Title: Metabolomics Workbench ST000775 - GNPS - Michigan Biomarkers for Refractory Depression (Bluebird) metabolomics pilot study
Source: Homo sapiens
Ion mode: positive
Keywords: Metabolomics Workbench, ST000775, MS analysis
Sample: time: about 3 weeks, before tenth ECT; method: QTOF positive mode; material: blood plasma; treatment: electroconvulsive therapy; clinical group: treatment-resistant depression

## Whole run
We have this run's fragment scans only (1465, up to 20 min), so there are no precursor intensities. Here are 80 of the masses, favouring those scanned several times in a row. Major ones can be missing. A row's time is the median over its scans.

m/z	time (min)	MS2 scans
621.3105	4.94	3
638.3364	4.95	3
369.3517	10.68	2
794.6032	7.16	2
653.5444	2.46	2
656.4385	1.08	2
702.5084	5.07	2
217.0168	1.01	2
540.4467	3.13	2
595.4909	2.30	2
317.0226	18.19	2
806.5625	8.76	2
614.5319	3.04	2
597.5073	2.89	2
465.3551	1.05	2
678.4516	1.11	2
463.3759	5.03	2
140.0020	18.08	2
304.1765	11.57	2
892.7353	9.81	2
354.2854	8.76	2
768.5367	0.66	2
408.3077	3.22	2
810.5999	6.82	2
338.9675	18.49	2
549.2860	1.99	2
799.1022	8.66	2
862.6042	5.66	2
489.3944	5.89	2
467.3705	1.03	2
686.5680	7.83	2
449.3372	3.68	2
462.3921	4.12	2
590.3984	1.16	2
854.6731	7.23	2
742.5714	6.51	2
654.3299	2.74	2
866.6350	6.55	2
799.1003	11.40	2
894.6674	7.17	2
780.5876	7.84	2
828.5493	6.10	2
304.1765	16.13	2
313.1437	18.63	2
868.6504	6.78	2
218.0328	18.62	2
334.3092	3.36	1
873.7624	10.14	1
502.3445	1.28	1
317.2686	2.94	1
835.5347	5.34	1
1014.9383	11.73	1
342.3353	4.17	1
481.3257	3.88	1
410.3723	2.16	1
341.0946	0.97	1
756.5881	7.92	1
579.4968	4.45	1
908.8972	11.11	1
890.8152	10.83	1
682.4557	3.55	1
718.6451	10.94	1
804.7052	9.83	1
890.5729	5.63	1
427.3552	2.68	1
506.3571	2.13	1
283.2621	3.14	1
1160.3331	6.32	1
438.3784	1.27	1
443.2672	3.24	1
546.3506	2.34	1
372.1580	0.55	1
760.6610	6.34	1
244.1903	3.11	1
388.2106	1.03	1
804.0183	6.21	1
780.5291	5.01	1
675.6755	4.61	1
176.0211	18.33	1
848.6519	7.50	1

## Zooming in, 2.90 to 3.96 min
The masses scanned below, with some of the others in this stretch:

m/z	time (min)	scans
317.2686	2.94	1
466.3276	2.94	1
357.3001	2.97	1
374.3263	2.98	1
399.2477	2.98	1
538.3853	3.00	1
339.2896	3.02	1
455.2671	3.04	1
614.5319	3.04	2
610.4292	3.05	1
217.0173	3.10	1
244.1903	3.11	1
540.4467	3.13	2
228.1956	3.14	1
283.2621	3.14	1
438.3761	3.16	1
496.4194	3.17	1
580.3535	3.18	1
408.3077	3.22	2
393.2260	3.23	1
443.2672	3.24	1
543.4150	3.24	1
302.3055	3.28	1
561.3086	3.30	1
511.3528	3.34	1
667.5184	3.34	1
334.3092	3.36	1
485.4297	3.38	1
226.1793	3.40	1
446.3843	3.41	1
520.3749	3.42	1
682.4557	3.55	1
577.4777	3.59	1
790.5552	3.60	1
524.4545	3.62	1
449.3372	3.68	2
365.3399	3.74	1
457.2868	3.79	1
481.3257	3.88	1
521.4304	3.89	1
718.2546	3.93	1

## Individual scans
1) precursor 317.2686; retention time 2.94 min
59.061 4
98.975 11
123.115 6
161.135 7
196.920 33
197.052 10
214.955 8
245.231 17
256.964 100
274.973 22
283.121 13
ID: C18H37O4+; most likely C18H36O4 as [M+H]+. No structure assigned. Much of the strong signal is not assigned to this ion.

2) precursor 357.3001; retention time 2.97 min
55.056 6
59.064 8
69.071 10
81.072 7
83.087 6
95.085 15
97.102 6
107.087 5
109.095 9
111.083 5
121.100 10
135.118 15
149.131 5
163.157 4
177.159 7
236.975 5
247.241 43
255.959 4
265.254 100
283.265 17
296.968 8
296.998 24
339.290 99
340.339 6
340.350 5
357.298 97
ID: C21H40O4, [M+H]+: MG 18:1 or an isomer (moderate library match). The chain is known only by its carbons and double bonds. Compound class: monoacylglycerol.
Peak formulas, by exact mass:
  357.298: C21H41O4+ (precursor)
  339.290: C21H39O3+ (H2O lost)
  283.265: C18H35O2+ (C3H6O2 lost)
  265.254: C18H33O+ (C3H8O3 lost)
  247.241: C18H31+
  135.118: C10H15+
  97.102: C7H13+
  95.085: C7H11+
  83.087: C6H11+
  69.071: C5H9+

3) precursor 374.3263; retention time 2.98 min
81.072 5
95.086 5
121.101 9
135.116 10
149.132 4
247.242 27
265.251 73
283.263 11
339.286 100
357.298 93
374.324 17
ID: Elutes with scan 2, and the two masses fit one molecule, C21H40O4, as [M+H]+ there and [M+NH4]+ here. That would make the ion C21H44NO4+.

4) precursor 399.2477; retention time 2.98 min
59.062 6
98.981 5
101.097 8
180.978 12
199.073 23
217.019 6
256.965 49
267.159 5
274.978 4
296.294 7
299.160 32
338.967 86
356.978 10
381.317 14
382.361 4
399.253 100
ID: Ion formula probably C18H40O7P+.

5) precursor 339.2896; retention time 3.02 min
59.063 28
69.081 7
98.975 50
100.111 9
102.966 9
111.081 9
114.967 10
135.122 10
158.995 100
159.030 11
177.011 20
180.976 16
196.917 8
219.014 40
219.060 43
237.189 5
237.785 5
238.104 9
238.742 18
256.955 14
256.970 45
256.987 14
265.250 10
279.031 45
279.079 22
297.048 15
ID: Ion formula probably C21H39O3+. Another ion of the same compound would help confirm this. Much of the strong signal is not assigned to this ion.

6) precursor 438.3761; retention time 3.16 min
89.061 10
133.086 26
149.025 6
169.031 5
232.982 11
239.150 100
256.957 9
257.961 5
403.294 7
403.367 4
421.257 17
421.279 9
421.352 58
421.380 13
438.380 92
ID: C23H52NO6+; most likely C23H48O6 as [M+NH4]+. No structure assigned. Estimated probability 0.89. Likely class: Organooxygen compounds. A better scan would help confirm this.
Structure candidates for C23H48O6 [M+NH4]+, most likely first:
  31% 2-[2-[2-[2-(2-tridecoxyethoxy)ethoxy]ethoxy]ethoxy]ethanol, CCCCCCCCCCCCCOCCOCCOCCOCCOCCO
  69% not listed
Peak formulas, by exact mass:
  438.380: C23H52NO6+ (precursor)
  421.352: C23H49O6+ (NH3 lost)
  239.150: C10H23O6+

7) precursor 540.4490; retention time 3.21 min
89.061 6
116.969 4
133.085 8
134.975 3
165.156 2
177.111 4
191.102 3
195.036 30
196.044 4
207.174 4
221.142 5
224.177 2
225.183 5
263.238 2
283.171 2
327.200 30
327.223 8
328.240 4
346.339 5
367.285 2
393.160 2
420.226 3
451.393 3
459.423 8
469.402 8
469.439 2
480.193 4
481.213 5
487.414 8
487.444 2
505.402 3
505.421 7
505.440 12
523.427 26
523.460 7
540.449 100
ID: Ion formula probably C28H62NO8+. A better scan would help confirm this.

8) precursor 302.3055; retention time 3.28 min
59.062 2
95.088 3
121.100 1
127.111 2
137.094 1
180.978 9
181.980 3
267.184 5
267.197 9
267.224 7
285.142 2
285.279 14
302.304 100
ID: Ion formula probably C18H40NO2+.

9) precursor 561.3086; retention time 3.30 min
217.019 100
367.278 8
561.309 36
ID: Ranked ion formulas (unconfirmed): C28H51O7P2+ 0.34. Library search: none.

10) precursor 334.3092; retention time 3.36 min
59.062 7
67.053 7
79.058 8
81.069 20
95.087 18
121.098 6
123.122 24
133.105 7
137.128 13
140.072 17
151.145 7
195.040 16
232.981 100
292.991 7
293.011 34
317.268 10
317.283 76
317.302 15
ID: Low-mass fragments fit 95.087 C7H11+. Formula: undetermined. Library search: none.

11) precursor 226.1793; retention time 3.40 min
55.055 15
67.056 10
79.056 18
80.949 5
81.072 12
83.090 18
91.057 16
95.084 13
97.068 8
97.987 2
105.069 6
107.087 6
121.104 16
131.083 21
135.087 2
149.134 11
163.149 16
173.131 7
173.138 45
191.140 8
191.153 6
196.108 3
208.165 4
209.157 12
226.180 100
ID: The ion is C13H24NO2+. Another ion of the same compound would help confirm this. Much of the strong signal is not assigned to this ion.

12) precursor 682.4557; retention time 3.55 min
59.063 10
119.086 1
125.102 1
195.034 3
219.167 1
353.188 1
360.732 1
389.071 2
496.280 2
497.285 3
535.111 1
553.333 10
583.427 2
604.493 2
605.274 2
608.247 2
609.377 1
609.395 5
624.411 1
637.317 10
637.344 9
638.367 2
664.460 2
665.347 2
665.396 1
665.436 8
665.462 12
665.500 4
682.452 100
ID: Mass differences fit NH3 to 665.436. Low-mass fragments fit 119.086 C9H11+. Formula: undetermined. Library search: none.

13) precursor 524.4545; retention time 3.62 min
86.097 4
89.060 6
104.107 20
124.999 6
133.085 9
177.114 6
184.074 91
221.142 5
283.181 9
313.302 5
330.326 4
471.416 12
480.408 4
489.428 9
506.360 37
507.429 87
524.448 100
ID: Mass differences fit NH3 to 507.429. Low-mass fragments fit 104.107 C5H14NO+, 89.060 C4H9O2+. Commonly read as 104.107 (choline), though other structures fit. Formula: undetermined. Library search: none.

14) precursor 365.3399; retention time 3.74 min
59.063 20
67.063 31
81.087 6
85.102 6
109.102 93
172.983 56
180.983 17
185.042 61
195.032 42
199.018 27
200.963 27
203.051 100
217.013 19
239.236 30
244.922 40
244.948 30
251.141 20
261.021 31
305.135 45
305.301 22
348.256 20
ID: Low-mass fragments fit 109.102 C8H13+, 85.102 C6H13+. Formula: undetermined. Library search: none.

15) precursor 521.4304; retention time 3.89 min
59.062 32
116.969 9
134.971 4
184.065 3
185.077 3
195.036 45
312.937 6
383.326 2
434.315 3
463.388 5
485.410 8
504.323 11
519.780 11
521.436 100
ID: Ion formula probably C31H57N2O4+. Another ion of the same compound would help confirm this.

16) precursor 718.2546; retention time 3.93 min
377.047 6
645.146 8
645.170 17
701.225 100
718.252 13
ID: Ranked ion formulas (unconfirmed): C35H42F2N3O9S+ 0.11. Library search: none.

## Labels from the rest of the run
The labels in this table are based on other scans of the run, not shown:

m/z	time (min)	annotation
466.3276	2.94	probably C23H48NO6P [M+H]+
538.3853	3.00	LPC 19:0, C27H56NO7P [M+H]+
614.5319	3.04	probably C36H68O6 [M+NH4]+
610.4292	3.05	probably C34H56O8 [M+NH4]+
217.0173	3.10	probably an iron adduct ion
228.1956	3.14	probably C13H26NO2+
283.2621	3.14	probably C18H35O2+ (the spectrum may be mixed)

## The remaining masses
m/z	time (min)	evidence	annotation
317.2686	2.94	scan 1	probably C18H36O4 [M+H]+ (the spectrum may be mixed)
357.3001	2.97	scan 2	tentatively MG 18:1 or an isomer, C21H40O4 [M+H]+
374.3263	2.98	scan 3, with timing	probably [M+NH4]+ of the molecule that gives 357.3001 (tentatively MG 18:1 or an isomer)
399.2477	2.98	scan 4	tentatively C18H40O7P+
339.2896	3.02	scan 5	tentatively C21H39O3+ (the spectrum may be mixed)
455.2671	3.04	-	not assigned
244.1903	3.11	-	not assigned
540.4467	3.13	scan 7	tentatively C28H62NO8+
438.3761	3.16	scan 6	probably C23H48O6 [M+NH4]+
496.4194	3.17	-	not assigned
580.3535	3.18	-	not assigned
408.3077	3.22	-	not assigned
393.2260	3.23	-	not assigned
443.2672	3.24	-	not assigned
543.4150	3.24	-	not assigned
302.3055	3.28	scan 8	tentatively C18H40NO2+
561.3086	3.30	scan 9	not assigned
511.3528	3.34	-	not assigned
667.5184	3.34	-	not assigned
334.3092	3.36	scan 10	not assigned
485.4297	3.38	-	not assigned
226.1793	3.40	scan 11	probably C13H24NO2+ (the spectrum may be mixed)
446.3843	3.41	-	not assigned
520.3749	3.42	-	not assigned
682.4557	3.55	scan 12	not assigned
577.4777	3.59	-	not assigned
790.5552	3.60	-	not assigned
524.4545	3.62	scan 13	not assigned
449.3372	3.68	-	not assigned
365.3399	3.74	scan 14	not assigned
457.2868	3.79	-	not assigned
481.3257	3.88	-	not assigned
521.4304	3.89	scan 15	tentatively C31H57N2O4+
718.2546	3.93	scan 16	not assigned

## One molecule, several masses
- At 2.97 min, 2 masses probably come from one molecule, tentatively MG 18:1 or an isomer (C21H40O4): 357.3001 [M+H]+ and 374.3263 [M+NH4]+.